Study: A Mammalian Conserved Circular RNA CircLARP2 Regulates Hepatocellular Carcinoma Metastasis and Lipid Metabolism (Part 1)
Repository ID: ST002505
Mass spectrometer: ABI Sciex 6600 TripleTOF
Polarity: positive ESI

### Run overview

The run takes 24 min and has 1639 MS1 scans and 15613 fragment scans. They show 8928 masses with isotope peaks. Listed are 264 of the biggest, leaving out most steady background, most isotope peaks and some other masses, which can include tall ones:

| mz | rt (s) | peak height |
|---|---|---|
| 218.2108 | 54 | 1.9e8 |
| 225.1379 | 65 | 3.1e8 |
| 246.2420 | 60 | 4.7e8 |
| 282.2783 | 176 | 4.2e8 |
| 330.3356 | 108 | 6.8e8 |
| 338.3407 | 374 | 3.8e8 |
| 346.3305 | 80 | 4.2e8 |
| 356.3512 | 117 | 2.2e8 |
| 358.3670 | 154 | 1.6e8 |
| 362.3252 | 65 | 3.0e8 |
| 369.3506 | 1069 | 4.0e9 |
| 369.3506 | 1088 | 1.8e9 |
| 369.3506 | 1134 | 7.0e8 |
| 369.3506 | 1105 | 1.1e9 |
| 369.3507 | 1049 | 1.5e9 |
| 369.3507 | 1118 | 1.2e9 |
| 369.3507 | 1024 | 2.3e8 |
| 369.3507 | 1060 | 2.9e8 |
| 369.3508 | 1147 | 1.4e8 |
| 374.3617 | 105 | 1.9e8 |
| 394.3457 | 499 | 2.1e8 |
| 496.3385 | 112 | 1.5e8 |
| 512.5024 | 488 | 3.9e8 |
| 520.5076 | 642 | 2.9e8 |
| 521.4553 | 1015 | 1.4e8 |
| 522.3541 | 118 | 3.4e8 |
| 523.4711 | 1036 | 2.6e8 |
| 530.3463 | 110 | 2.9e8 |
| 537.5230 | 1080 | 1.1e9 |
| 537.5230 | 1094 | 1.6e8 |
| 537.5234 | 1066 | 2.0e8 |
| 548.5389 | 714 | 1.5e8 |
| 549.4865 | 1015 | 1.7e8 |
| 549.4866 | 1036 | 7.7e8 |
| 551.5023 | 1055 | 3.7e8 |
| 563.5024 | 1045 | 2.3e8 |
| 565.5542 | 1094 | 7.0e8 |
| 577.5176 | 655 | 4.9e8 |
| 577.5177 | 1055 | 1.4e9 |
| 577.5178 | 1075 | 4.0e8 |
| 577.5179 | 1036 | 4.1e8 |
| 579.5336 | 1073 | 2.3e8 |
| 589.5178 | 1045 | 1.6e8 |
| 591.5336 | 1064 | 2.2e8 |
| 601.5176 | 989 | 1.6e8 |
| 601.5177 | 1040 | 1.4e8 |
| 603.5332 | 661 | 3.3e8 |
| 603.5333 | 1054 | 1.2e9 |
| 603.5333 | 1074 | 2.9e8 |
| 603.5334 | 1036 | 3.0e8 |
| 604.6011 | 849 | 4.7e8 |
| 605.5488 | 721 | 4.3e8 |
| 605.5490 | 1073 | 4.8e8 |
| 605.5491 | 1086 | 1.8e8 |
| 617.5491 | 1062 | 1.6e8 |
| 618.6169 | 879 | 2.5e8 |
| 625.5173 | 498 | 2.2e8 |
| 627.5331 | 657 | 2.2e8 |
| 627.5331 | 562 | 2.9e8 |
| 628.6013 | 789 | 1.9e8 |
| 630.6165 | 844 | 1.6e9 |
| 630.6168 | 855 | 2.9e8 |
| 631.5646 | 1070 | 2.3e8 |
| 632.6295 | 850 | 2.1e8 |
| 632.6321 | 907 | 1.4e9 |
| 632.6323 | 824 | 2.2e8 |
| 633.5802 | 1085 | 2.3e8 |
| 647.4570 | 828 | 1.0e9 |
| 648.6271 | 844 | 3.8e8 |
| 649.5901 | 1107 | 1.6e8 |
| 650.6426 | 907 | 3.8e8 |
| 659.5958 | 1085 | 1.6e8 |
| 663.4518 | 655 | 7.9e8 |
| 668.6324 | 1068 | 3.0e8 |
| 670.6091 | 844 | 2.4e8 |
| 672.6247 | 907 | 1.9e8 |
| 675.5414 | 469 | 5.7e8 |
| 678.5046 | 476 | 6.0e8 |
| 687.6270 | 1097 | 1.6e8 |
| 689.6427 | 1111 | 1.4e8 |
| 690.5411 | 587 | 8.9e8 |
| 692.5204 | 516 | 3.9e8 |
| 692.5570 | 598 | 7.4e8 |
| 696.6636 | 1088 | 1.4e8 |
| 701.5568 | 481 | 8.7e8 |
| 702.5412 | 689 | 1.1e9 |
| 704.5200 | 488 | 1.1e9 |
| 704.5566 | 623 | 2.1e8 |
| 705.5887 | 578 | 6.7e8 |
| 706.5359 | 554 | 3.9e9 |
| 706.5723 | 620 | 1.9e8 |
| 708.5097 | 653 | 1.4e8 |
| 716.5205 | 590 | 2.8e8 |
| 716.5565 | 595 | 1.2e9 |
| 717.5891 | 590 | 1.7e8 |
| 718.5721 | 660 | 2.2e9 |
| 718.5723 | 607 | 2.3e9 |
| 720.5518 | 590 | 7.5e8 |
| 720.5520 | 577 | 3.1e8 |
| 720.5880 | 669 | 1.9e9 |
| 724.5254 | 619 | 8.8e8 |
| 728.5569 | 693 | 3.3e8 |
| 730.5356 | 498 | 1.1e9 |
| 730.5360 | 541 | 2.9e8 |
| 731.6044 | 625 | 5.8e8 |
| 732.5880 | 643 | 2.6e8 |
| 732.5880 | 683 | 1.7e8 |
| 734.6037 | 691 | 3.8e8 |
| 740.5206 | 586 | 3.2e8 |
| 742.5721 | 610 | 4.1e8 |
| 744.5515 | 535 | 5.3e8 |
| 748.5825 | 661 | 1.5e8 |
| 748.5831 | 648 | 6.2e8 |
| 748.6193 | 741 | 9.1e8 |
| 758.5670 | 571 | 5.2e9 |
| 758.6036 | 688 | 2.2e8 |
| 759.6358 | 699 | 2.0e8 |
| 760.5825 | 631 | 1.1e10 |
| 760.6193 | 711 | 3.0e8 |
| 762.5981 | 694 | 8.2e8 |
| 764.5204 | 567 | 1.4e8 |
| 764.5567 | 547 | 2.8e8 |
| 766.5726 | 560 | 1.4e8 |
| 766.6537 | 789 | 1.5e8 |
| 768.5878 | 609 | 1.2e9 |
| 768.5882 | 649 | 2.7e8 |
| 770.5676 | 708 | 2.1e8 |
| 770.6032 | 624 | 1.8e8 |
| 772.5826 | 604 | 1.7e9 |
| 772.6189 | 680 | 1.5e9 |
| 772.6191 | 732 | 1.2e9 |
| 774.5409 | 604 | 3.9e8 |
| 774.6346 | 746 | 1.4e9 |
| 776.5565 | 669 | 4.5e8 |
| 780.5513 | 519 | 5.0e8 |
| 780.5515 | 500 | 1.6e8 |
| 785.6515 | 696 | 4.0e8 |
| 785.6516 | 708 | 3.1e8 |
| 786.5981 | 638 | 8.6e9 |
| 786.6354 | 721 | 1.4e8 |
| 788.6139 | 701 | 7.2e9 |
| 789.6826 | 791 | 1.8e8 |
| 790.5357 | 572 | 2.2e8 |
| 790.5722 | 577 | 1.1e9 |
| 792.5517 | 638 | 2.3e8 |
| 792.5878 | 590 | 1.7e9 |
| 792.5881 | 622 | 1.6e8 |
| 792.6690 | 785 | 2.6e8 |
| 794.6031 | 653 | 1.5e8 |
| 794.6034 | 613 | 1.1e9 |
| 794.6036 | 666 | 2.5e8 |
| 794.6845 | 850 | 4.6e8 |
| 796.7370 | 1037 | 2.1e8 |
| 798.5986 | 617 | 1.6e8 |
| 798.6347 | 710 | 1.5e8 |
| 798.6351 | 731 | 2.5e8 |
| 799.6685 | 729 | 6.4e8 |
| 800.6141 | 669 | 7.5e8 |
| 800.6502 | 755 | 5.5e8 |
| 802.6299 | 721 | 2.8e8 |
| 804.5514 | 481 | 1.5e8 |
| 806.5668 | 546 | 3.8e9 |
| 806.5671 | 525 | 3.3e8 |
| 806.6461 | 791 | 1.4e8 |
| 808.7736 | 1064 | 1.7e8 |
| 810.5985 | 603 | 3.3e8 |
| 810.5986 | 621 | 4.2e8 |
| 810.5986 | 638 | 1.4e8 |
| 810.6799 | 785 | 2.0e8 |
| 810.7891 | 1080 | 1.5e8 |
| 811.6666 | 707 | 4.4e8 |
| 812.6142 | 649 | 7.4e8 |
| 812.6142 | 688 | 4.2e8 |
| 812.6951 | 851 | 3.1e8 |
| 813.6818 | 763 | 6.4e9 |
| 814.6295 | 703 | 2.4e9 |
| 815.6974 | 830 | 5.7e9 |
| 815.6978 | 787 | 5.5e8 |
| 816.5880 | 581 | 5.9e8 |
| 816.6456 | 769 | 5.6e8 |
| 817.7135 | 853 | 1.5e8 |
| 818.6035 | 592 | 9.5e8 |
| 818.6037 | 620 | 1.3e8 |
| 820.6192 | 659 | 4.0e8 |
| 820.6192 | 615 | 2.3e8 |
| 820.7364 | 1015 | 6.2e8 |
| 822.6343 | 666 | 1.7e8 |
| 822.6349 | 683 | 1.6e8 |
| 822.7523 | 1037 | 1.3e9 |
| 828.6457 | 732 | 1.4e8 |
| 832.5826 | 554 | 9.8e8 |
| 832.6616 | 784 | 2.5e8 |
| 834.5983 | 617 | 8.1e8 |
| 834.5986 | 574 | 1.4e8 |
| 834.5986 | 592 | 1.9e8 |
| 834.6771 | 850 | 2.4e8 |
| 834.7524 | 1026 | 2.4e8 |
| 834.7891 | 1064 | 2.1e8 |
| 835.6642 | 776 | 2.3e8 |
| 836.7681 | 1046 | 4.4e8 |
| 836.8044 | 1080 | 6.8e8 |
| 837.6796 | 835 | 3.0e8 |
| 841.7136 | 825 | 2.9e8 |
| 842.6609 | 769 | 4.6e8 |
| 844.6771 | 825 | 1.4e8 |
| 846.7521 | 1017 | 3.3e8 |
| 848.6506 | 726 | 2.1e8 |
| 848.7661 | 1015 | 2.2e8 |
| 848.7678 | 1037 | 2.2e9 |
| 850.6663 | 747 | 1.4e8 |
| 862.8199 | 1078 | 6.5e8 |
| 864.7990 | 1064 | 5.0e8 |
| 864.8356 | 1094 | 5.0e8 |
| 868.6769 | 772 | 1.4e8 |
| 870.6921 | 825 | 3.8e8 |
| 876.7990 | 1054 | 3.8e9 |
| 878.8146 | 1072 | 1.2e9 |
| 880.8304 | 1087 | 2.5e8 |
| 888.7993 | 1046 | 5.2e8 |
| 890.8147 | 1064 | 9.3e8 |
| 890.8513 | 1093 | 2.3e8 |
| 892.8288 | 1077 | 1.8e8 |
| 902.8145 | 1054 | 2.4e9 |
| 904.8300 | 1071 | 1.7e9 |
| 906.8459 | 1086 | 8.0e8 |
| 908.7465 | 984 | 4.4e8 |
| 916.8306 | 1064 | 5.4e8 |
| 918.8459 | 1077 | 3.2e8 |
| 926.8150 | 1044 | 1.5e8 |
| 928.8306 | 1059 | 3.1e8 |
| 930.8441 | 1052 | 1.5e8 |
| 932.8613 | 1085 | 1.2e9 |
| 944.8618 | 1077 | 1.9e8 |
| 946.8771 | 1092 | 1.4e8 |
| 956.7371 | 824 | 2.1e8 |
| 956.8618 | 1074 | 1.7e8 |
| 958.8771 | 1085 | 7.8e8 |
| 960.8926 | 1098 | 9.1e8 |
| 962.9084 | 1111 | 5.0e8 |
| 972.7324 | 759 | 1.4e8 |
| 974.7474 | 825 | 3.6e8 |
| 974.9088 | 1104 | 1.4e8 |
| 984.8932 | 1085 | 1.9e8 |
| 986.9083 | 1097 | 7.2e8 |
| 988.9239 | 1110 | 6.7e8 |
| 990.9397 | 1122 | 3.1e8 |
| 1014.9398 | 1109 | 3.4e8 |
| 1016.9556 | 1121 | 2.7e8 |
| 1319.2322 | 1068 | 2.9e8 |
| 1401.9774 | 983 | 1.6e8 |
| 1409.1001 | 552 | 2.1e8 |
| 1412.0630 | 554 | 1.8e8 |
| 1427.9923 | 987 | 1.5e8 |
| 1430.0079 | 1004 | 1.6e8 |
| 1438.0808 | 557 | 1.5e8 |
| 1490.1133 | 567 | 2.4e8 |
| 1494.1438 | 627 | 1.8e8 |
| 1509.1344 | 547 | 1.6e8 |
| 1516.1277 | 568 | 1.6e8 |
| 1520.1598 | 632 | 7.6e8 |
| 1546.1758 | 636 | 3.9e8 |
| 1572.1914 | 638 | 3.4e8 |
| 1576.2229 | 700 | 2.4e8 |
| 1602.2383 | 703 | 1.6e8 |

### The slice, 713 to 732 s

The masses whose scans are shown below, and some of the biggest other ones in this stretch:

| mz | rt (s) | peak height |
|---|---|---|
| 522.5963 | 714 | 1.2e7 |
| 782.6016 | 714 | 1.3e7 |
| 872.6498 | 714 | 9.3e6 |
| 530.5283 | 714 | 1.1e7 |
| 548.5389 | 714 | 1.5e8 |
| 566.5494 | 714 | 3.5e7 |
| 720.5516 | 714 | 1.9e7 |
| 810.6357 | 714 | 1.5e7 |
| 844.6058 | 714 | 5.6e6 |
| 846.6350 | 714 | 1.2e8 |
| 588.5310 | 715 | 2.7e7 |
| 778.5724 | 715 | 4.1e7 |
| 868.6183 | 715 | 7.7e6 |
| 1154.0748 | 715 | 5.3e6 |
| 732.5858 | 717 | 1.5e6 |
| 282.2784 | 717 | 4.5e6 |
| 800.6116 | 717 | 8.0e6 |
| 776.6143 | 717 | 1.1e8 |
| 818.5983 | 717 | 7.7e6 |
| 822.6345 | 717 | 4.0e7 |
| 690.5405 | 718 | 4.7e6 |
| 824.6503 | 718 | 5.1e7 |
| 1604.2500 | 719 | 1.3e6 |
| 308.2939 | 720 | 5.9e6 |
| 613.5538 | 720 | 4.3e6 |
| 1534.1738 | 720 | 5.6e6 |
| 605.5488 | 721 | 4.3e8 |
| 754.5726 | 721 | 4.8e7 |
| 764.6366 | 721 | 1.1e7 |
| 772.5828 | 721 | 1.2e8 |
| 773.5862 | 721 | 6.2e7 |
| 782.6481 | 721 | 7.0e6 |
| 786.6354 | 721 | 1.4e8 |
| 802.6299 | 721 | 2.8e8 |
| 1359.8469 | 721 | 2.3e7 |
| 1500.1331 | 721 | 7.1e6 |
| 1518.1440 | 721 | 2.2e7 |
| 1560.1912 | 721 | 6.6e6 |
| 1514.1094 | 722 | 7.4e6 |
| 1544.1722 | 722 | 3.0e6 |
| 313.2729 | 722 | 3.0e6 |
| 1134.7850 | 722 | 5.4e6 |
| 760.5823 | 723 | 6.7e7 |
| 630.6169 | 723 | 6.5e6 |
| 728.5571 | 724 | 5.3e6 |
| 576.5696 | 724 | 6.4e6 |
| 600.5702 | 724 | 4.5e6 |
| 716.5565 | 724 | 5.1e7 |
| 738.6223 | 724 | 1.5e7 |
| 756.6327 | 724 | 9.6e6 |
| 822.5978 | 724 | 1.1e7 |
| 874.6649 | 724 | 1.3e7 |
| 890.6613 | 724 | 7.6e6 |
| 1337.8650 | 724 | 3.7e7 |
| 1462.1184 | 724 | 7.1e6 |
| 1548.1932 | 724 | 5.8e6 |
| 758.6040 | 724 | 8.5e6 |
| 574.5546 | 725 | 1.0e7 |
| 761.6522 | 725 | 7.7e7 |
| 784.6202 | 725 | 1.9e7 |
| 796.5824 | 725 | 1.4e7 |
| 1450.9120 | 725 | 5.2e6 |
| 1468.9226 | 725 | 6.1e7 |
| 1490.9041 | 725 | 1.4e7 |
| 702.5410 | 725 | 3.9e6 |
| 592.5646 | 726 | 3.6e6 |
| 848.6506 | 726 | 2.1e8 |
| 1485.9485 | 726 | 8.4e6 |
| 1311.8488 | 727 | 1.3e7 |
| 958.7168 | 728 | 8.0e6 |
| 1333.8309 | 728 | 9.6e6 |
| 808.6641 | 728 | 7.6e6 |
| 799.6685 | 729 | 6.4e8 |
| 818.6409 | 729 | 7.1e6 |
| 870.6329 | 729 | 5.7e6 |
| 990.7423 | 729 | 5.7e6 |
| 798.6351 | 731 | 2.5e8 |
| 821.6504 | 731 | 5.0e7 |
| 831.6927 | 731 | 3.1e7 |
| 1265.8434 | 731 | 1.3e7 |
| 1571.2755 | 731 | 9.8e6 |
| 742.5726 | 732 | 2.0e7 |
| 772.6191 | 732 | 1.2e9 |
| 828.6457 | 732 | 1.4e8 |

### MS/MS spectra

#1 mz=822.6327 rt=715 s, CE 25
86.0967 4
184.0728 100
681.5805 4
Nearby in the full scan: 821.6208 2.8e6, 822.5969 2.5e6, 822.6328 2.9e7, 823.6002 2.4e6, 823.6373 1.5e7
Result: [M+H]+ of PC O-40:5, C48H88NO7P. Estimated probability 0.99.
Peak assignments: 184.0728 C5H15NO4P+

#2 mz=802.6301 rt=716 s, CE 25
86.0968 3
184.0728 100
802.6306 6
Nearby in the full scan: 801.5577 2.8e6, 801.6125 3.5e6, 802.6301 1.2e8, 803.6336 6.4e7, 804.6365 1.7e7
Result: [M+H]+ of PC 37:1, C45H88NO8P. Estimated probability 1.00.
Peak assignments: 184.0728 C5H15NO4P+ | 802.6306 precursor

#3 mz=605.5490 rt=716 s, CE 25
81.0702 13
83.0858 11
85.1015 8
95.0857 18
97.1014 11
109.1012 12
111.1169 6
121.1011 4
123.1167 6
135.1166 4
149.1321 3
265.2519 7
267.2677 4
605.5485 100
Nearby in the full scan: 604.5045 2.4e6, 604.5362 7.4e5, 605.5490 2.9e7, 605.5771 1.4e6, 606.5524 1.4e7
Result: Ion formula C39H73O4+; adduct and structure open. Estimated probability 1.00.
Peak assignments: 81.0702 C6H9+ | 83.0858 C6H11+ | 85.1015 C6H13+ | 95.0857 C7H11+ | 97.1014 C7H13+ | 109.1012 C8H13+ | 111.1169 C8H15+ | 121.1011 C9H13+ | 123.1167 C9H15+ | 135.1166 C10H15+ | 149.1321 C11H17+ | 265.2519 C18H33O+ | 267.2677 C18H35O+ | 605.5485 precursor

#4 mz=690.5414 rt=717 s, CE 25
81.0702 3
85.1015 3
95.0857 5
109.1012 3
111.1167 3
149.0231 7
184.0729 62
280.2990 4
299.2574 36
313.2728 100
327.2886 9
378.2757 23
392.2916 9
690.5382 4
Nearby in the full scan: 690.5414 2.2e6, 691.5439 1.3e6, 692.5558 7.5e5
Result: Lipid: PC O-30:1 (C38H76NO7P, [M+H]+).
Peak assignments: 95.0857 C7H11+ | 149.0231 C8H5O3+ | 184.0729 C5H15NO4P+ | 299.2574 C18H35O3+ | 327.2886 C20H39O3+ | 378.2757 C23H38O4+• | 392.2916 C20H43NO4P+ | 690.5382 precursor

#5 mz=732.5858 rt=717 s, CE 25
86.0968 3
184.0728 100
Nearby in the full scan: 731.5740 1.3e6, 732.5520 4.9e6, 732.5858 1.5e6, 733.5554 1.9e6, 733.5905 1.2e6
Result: Ion C41H83NO7P+, likely [M+H]+ of C41H82NO7P; structure open. Estimated probability 0.99. Class: Glycerophospholipids.
Peak assignments: 184.0728 C5H15NO4P+

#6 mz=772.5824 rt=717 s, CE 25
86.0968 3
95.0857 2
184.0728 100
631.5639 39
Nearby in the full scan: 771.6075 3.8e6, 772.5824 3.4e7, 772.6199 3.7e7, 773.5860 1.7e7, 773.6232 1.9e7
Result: Ion formula C43H83NO8P+; adduct and structure open. Estimated probability 1.00.
Peak assignments: 184.0728 C5H15NO4P+

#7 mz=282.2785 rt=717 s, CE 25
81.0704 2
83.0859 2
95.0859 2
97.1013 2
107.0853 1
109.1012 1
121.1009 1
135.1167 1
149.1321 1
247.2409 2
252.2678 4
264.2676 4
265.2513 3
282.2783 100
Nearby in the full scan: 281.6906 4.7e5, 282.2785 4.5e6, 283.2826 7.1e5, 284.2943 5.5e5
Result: Ion formula C18H36NO+; adduct and structure open. Estimated probability 1.00.
Peak assignments: 81.0704 C6H9+ | 83.0859 C6H11+ | 95.0859 C7H11+ | 97.1013 C7H13+ | 107.0853 C8H11+ | 109.1012 C8H13+ | 121.1009 C9H13+ | 135.1167 C10H15+ | 149.1321 C11H17+ | 252.2678 C17H34N+ | 282.2783 precursor

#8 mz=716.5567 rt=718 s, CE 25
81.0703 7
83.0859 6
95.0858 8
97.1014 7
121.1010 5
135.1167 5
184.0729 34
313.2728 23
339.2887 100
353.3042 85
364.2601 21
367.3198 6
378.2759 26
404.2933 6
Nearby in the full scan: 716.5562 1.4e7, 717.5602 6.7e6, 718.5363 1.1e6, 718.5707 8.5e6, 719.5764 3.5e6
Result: Ion C40H79NO7P+, likely [M+H]+ of C40H78NO7P; structure open. Estimated probability 0.98. Class: Glycerophospholipids.
Peak assignments: 81.0703 C6H9+ | 83.0859 C6H11+ | 95.0858 C7H11+ | 97.1014 C7H13+ | 121.1010 C9H13+ | 135.1167 C10H15+ | 184.0729 C5H15NO4P+ | 339.2887 C21H39O3+ | 353.3042 C22H41O3+ | 364.2601 C22H36O4+• | 367.3198 C23H43O3+ | 378.2759 C19H41NO4P+ | 404.2933 C21H43NO4P+

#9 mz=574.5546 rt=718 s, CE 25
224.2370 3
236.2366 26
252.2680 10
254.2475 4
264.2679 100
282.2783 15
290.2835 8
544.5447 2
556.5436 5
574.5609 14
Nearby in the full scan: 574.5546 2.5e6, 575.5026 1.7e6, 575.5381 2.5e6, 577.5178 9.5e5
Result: Level 3: Cer 18:1;O2/20:1 | C38H73NO3 | [M+H-H2O]+.
Peak assignments: 236.2366 C16H30N+ | 252.2680 C17H34N+ | 254.2475 C16H32NO+ | 264.2679 C18H34N+ | 282.2783 C18H36NO+ | 290.2835 C20H36N+ | 574.5609 precursor

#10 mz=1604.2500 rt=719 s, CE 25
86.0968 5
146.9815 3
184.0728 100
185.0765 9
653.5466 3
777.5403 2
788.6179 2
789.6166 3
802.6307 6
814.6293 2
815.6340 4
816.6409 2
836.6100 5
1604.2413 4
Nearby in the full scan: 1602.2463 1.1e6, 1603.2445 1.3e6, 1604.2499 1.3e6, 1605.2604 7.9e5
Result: Probably PC 37:1, C45H88NO8P, as [2M+H]+. Another ion of the same compound would help confirm this. Estimated probability 0.86.
Peak assignments: 86.0968 C5H12N+ | 184.0728 C5H15NO4P+ | 1604.2413 precursor

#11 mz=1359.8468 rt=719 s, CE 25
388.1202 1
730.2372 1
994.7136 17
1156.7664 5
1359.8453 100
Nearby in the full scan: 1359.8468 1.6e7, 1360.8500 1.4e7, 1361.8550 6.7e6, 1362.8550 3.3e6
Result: Ion C68H124N2NaO23+, likely [M+Na]+ of C68H124N2O23; structure open. Estimated probability 0.72.

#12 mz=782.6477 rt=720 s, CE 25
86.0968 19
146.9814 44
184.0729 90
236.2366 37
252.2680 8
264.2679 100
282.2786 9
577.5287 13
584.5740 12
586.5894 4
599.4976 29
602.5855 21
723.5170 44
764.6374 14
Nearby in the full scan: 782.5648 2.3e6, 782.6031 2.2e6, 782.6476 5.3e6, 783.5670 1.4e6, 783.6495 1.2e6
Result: Level 3: HexCer 40:2;O2 | C46H87NO8 | [M+H]+.
Peak assignments: 236.2366 C16H30N+ | 252.2680 C17H34N+ | 264.2679 C18H34N+ | 282.2786 C18H36NO+ | 602.5855 C40H76NO2+

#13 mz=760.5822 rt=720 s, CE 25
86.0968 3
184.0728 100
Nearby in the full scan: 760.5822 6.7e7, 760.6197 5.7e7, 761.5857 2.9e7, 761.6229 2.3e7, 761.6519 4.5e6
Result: Ion C42H83NO8P+, likely [M+H]+ of C42H82NO8P; structure open. Estimated probability 0.94. Class: Glycerophospholipids.
Peak assignments: 184.0728 C5H15NO4P+

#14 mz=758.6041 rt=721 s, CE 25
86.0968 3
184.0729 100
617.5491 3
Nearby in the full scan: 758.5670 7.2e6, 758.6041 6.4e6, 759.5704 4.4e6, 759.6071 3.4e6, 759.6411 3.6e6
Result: Ion C43H85NO7P+, likely [M+H]+ of C43H84NO7P; structure open. Estimated probability 0.98. Class: Glycerophospholipids.
Peak assignments: 184.0729 C5H15NO4P+

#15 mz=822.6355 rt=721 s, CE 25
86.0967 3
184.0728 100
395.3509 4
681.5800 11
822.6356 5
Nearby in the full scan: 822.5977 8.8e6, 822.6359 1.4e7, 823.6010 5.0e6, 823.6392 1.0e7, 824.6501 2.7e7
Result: [M+H]+ of PC O-40:5, C48H88NO7P (rule-based lipid annotation).
Peak assignments: 184.0728 C5H15NO4P+ | 395.3509 C25H47O3+ | 822.6356 precursor

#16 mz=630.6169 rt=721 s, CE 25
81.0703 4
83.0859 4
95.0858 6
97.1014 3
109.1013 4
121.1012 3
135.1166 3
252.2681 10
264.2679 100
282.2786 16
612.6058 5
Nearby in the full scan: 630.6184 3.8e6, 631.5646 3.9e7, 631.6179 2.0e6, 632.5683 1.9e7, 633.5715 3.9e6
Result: Ion formula C42H80NO2+; adduct and structure open. Estimated probability 1.00. Class: Sphingolipids.
Peak assignments: 95.0858 C7H11+ | 252.2681 C17H34N+ | 264.2679 C18H34N+ | 282.2786 C18H36NO+

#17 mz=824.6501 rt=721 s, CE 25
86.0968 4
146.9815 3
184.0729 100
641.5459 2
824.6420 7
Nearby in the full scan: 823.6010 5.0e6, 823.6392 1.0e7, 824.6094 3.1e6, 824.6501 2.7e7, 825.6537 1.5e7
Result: [M+H]+ of PC O-40:4, C48H90NO7P. Estimated probability 0.93.
Peak assignments: 86.0968 C5H12N+ | 184.0729 C5H15NO4P+

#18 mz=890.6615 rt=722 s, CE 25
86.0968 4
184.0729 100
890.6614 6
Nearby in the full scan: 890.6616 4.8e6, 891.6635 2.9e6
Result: [M+H]+ of PC 44:6, C52H92NO8P. Estimated probability 1.00.
Peak assignments: 184.0729 C5H15NO4P+ | 890.6614 precursor

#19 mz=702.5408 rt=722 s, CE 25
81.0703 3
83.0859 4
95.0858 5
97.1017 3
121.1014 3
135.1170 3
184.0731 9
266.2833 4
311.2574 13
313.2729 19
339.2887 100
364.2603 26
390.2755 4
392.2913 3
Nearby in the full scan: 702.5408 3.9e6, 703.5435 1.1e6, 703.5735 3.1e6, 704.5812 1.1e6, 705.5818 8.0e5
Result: Ion C39H77NO7P+, likely [M+H]+ of C39H76NO7P; structure open. Estimated probability 0.98. Class: Glycerophospholipids.
Peak assignments: 95.0858 C7H11+ | 184.0731 C5H15NO4P+ | 311.2574 C19H35O3+ | 313.2729 C19H37O3+ | 339.2887 C21H39O3+ | 364.2603 C18H39NO4P+

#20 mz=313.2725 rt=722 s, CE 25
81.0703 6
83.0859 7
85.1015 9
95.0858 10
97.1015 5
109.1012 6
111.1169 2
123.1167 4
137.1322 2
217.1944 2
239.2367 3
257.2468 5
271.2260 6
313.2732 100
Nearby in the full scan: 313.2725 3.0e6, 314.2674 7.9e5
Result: Ion formula C19H37O3+; adduct and structure open. Possibly formed in the source. Estimated probability 1.00.
Peak assignments: 81.0703 C6H9+ | 83.0859 C6H11+ | 85.1015 C6H13+ | 95.0858 C7H11+ | 97.1015 C7H13+ | 109.1012 C8H13+ | 111.1169 C8H15+ | 123.1167 C9H15+ | 137.1322 C10H17+ | 217.1944 C16H25+ | 239.2367 C16H31O+ | 257.2468 C16H33O2+ | 271.2260 C16H31O3+ | 313.2732 precursor

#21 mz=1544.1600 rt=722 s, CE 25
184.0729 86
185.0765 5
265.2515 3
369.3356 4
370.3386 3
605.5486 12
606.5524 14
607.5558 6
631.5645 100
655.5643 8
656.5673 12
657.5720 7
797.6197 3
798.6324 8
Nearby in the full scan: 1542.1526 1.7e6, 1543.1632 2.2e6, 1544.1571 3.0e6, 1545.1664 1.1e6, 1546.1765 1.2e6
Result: Ion formula C86H165N2O16P2+; adduct and structure open. Another ion of the same compound would help confirm this. Some main peaks are unassigned, so the spectrum may be mixed.

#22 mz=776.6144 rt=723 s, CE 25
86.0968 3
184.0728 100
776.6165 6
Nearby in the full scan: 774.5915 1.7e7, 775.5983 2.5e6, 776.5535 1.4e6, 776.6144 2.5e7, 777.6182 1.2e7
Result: [M+H]+ of PC 35:0, C43H86NO8P. Estimated probability 1.00.
Peak assignments: 184.0728 C5H15NO4P+ | 776.6165 precursor

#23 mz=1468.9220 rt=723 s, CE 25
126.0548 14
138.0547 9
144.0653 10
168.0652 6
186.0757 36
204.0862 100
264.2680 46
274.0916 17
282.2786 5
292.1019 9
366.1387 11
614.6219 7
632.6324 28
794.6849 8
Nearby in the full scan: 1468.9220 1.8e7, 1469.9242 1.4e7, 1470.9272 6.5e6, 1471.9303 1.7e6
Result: Tentatively GM2 d18:1/24:0, CCCCCCCCCCCCCC=CC(O)C(COC1OC(CO)C(OC2OC(CO)C(OC3OC(CO)C(O)C(O)C3NC(C)=O)C(OC3(C(=O)O)CC(O)C(NC(C)=O)C(C(O)C(O)CO)O3)C2O)C(O)C1O)NC(=O)CCCCCCCCCCCCCCCCCCCCCCC or a related isomer (C73H133N3O26, [M+H]+). Estimated probability 0.53. Class: Sphingolipids.
Chance of each structure for C73H133N3O26 [M+H]+: 0.37 GM2 d18:1/24:0, CCCCCCCCCCCCCC=CC(O)C(COC1OC(CO)C(OC2OC(CO)C(OC3OC(CO)C(O)C(O)C3NC(C)=O)C(OC3(C(=O)O)CC(O)C(NC(C)=O)C(C(O)C(O)CO)O3)C2O)C(O)C1O)NC(=O)CCCCCCCCCCCCCCCCCCCCCCC | 0.63 something else
Peak assignments: 126.0548 C6H8NO2+ | 138.0547 C7H8NO2+ | 144.0653 C6H10NO3+ | 168.0652 C8H10NO3+ | 186.0757 C8H12NO4+ | 204.0862 C8H14NO5+ | 264.2680 C18H34N+ | 274.0916 C11H16NO7+ | 282.2786 C18H36NO+ | 292.1019 C11H18NO8+ | 366.1387 C14H24NO10+

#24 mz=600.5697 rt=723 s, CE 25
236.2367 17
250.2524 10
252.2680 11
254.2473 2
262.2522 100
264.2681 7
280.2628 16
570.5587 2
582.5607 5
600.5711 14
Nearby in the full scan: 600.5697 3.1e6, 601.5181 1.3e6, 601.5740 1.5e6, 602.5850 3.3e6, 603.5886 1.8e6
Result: Probably Cer 40:3;O2, C40H75NO3, as [M+H-H2O]+. Estimated probability 0.74.
Peak assignments: 236.2367 C16H30N+ | 250.2524 C17H32N+ | 252.2680 C17H34N+ | 262.2522 C18H32N+ | 264.2681 C18H34N+ | 280.2628 C18H34NO+ | 582.5607 C40H72NO+ | 600.5711 precursor

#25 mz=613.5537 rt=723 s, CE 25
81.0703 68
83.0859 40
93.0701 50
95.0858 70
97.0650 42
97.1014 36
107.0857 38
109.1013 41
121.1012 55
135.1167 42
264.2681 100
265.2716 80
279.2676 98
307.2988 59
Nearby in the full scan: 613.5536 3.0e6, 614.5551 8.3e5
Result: Ion formula C41H73O3+; adduct and structure open. Another ion of the same compound would help confirm this. Estimated probability 0.92.
Peak assignments: 81.0703 C6H9+ | 83.0859 C6H11+ | 93.0701 C7H9+ | 95.0858 C7H11+ | 97.0650 C6H9O+ | 97.1014 C7H13+ | 107.0857 C8H11+ | 109.1013 C8H13+ | 121.1012 C9H13+ | 135.1167 C10H15+ | 279.2676 C19H35O+ | 307.2988 C21H39O+

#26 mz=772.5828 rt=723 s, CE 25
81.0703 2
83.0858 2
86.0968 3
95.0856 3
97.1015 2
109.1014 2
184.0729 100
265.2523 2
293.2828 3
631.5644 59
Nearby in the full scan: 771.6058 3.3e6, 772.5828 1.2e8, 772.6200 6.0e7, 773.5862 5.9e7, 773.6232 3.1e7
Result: Ion formula C43H83NO8P+; adduct and structure open. Estimated probability 1.00. Class: Glycerophospholipids.
Peak assignments: 184.0729 C5H15NO4P+ | 631.5644 C41H75O4+

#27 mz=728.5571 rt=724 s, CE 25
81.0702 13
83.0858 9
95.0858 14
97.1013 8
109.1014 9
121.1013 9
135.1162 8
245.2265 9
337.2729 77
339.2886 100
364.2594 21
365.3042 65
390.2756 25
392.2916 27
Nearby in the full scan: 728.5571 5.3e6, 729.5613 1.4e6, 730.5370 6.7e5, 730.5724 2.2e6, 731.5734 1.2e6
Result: Ion C41H79NO7P+, likely [M+H]+ of C41H78NO7P; structure open. Estimated probability 0.98. Class: Glycerophospholipids.
Peak assignments: 81.0702 C6H9+ | 83.0858 C6H11+ | 95.0858 C7H11+ | 97.1013 C7H13+ | 109.1014 C8H13+ | 121.1013 C9H13+ | 135.1162 C10H15+ | 245.2265 C18H29+ | 337.2729 C21H37O3+ | 339.2886 C21H39O3+ | 365.3042 C23H41O3+ | 390.2756 C24H38O4+• | 392.2916 C20H43NO4P+

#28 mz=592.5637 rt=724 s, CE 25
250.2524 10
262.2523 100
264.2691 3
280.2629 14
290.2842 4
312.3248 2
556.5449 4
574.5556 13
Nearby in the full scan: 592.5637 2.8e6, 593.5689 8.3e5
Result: Comes out with scan 9, and together they fit one molecule, C38H73NO3, as [M+H-H2O]+ there and [M+H]+ here. Probably Cer 38:2;O2, C38H73NO3, as [M+H]+. Estimated probability 0.70.
Peak assignments: 250.2524 C17H32N+ | 262.2523 C18H32N+ | 280.2629 C18H34NO+ | 574.5556 C38H72NO2+

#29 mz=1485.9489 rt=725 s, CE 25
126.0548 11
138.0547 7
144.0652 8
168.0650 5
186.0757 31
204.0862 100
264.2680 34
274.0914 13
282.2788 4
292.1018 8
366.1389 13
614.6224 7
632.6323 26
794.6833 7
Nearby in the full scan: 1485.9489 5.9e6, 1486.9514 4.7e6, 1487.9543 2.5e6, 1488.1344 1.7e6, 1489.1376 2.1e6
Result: Comes out with scan 23, and together they fit one molecule, C73H133N3O26, as [M+H]+ there and [M+NH4]+ here. Tentatively GM2 d18:1/24:0, CCCCCCCCCCCCCC=CC(O)C(COC1OC(CO)C(OC2OC(CO)C(OC3OC(CO)C(O)C(O)C3NC(C)=O)C(OC3(C(=O)O)CC(O)C(NC(C)=O)C(C(O)C(O)CO)O3)C2O)C(O)C1O)NC(=O)CCCCCCCCCCCCCCCCCCCCCCC or a related isomer (C73H133N3O26, [M+NH4]+). Estimated probability 0.51.
Chance of each structure for C73H133N3O26 [M+NH4]+: 0.15 GM2 d18:1/24:0, CCCCCCCCCCCCCC=CC(O)C(COC1OC(CO)C(OC2OC(CO)C(OC3OC(CO)C(O)C(O)C3NC(C)=O)C(OC3(C(=O)O)CC(O)C(NC(C)=O)C(C(O)C(O)CO)O3)C2O)C(O)C1O)NC(=O)CCCCCCCCCCCCCCCCCCCCCCC | 0.85 something else
Peak assignments: 126.0548 C6H8NO2+ | 138.0547 C7H8NO2+ | 144.0652 C6H10NO3+ | 168.0650 C8H10NO3+ | 186.0757 C8H12NO4+ | 204.0862 C8H14NO5+ | 264.2680 C18H34N+ | 274.0914 C11H16NO7+ | 282.2788 C18H36NO+ | 366.1389 C14H24NO10+

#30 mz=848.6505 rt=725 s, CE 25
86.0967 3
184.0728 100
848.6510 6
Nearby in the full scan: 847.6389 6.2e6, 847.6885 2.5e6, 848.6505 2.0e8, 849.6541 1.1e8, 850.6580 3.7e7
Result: Ion C50H91NO7P+, likely [M+H]+ of C50H90NO7P; structure open. Estimated probability 0.82. Class: Glycerophospholipids.
Peak assignments: 184.0728 C5H15NO4P+ | 848.6510 precursor

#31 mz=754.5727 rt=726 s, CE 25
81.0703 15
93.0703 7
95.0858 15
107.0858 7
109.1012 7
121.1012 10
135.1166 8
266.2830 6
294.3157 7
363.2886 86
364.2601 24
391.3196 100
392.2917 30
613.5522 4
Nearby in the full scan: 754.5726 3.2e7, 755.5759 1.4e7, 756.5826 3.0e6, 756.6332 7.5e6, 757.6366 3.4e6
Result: Ion formula C43H81NO7P+; adduct and structure open. Estimated probability 1.00. Class: Glycerophospholipids.
Peak assignments: 81.0703 C6H9+ | 93.0703 C7H9+ | 95.0858 C7H11+ | 107.0858 C8H11+ | 109.1012 C8H13+ | 121.1012 C9H13+ | 135.1166 C10H15+ | 294.3157 C20H40N+ | 363.2886 C23H39O3+ | 364.2601 C22H36O4+• | 391.3196 C25H43O3+ | 392.2917 C20H43NO4P+

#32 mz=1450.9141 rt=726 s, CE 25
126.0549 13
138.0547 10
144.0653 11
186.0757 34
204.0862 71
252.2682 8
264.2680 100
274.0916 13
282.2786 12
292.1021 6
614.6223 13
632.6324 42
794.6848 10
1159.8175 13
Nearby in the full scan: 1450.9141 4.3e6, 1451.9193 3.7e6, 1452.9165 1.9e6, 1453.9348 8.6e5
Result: Comes out with scan 23, and the two masses fit one molecule, C73H133N3O26, as [M+H]+ there and [M+H-H2O]+ here. From this scan alone: Fragments with one fitting formula: 144.0653 C6H10NO3+, 138.0547 C7H8NO2+, 126.0549 C6H8NO2+.

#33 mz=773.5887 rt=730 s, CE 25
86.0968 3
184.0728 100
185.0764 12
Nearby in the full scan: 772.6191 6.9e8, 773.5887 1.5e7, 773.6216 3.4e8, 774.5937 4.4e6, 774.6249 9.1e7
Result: Best ion formula, uncertain: C43H83NO8P+. The spectrum may be mixed.

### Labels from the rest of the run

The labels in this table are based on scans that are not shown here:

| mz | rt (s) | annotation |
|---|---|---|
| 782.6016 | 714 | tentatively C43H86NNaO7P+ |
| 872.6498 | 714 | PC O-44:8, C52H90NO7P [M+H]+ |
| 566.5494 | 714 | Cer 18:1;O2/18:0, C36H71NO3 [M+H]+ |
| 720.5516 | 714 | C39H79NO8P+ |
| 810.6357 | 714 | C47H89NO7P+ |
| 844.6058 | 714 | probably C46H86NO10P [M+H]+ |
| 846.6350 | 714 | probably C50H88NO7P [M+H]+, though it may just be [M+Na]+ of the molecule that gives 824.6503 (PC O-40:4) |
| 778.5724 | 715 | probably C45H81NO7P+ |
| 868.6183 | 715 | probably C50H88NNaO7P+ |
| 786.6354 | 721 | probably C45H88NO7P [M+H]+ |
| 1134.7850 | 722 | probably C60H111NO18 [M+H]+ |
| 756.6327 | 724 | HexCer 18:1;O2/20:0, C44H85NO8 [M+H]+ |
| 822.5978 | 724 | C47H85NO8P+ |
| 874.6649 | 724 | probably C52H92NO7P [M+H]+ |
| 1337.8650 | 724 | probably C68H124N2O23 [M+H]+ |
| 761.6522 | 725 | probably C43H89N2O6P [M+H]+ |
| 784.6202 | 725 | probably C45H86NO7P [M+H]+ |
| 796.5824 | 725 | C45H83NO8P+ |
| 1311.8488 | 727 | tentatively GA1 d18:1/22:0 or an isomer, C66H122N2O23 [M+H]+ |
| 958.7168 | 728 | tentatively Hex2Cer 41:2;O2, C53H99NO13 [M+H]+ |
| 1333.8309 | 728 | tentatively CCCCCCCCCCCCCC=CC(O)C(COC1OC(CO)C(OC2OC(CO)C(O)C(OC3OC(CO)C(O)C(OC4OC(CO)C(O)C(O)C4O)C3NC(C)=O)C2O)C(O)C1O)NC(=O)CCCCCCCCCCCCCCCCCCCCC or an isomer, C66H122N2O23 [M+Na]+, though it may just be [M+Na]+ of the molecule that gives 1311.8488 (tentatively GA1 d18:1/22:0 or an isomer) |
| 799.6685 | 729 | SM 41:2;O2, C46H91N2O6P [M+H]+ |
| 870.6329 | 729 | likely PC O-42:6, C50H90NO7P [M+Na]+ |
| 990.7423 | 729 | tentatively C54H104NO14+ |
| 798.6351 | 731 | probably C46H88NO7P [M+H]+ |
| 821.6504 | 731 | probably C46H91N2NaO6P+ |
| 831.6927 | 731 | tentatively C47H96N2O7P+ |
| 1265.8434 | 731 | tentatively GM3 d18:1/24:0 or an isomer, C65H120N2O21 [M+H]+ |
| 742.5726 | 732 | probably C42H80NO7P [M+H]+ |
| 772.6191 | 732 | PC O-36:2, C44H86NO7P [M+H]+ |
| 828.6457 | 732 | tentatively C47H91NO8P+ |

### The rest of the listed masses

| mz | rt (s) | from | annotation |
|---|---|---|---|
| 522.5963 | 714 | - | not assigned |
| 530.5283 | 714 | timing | probably [M+H-2H2O]+ of the molecule that gives 566.5494 (Cer 18:1;O2/18:0) |
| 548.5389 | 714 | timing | probably [M+H-H2O]+ of the molecule that gives 566.5494 (Cer 18:1;O2/18:0) |
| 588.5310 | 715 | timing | probably [M+Na]+ of the molecule that gives 566.5494 (Cer 18:1;O2/18:0) |
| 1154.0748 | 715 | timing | probably [2M+Na]+ of the molecule that gives 566.5494 (Cer 18:1;O2/18:0) |
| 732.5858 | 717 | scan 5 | probably C41H82NO7P [M+H]+ |
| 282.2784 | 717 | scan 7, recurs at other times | C18H36NO+ (perhaps background, or a peak's tail) |
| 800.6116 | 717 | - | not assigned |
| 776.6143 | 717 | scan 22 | PC 35:0, C43H86NO8P [M+H]+ |
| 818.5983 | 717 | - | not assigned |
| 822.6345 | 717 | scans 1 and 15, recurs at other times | PC O-40:5, C48H88NO7P [M+H]+ (perhaps background, or a peak's tail) |
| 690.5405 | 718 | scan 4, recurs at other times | PC O-30:1, C38H76NO7P [M+H]+ (perhaps background, or a peak's tail) |
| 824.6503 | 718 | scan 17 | PC O-40:4, C48H90NO7P [M+H]+ |
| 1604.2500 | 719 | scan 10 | likely PC 37:1, C45H88NO8P [2M+H]+ |
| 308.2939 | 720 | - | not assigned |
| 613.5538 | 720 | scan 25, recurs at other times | probably C41H73O3+ (perhaps background, or a peak's tail) |
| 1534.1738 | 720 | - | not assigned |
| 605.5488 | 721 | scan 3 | C39H73O4+ |
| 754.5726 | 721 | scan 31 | C43H81NO7P+ |
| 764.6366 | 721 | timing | probably [M+H-H2O]+ of the molecule that gives 782.6481 (HexCer 40:2;O2) |
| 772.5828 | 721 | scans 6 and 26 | C43H83NO8P+ |
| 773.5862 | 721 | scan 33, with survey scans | probably an isotope peak of 772.5828 |
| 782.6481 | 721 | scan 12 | HexCer 40:2;O2, C46H87NO8 [M+H]+ |
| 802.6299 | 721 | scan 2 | PC 37:1, C45H88NO8P [M+H]+ |
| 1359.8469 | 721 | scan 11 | probably C68H124N2O23 [M+Na]+ |
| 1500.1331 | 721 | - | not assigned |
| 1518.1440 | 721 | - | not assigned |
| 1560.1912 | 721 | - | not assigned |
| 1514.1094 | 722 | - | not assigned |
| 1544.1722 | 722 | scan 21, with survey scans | probably an isotope peak of 1542.1627, and not the ion that its scan alone suggests |
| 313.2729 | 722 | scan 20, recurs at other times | C19H37O3+ (perhaps background, or a peak's tail) |
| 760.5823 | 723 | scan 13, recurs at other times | probably C42H82NO8P [M+H]+ (perhaps background, or a peak's tail) |
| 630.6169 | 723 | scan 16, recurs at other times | C42H80NO2+ (perhaps background, or a peak's tail) |
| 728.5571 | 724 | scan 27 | probably C41H78NO7P [M+H]+ |
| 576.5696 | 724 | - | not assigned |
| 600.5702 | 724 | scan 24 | likely Cer 40:3;O2, C40H75NO3 [M+H-H2O]+ |
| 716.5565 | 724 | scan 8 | probably C40H78NO7P [M+H]+ |
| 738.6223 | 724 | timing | probably [M+H-H2O]+ of the molecule that gives 756.6327 (HexCer 18:1;O2/20:0) |
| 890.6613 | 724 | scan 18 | PC 44:6, C52H92NO8P [M+H]+ |
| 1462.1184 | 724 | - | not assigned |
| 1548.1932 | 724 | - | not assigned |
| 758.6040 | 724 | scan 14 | probably C43H84NO7P [M+H]+ |
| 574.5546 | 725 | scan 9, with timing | probably [M+H-H2O]+ of the molecule that gives 592.5646 (likely Cer 38:2;O2) |
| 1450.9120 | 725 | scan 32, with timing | probably [M+H-H2O]+ of the molecule that gives 1468.9226 (tentatively GM2 d18:1/24:0 or an isomer) |
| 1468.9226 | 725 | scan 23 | tentatively GM2 d18:1/24:0 or an isomer, C73H133N3O26 [M+H]+ |
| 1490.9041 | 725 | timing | probably [M+Na]+ of the molecule that gives 1468.9226 (tentatively GM2 d18:1/24:0 or an isomer) |
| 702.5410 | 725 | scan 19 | probably C39H76NO7P [M+H]+ |
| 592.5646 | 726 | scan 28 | likely Cer 38:2;O2, C38H73NO3 [M+H]+ |
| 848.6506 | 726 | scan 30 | probably C50H90NO7P [M+H]+ |
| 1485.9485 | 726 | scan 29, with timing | probably [M+NH4]+ of the molecule that gives 1468.9226 (tentatively GM2 d18:1/24:0 or an isomer) |
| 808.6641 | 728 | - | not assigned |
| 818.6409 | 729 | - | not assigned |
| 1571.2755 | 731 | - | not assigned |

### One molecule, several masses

- At 714 s, 5 masses probably come from one molecule, Cer 18:1;O2/18:0 (C36H71NO3): 566.5494 [M+H]+, 588.5310 [M+Na]+, 548.5389 [M+H-H2O]+, 530.5283 [M+H-2H2O]+ and 1154.0748 [2M+Na]+.
- At 721 s, 2 masses probably come from one molecule, HexCer 40:2;O2 (C46H87NO8): 782.6481 [M+H]+ and 764.6366 [M+H-H2O]+.
- At 724 s, 2 masses probably come from one molecule, HexCer 18:1;O2/20:0 (C44H85NO8): 756.6327 [M+H]+ and 738.6223 [M+H-H2O]+.
- At 725 s, 4 masses probably come from one molecule, tentatively GM2 d18:1/24:0 or an isomer (C73H133N3O26): 1468.9226 [M+H]+, 1490.9041 [M+Na]+, 1485.9485 [M+NH4]+ and 1450.9120 [M+H-H2O]+.
- At 726 s, 2 masses probably come from one molecule, likely Cer 38:2;O2 (C38H73NO3): 592.5646 [M+H]+ and 574.5546 [M+H-H2O]+.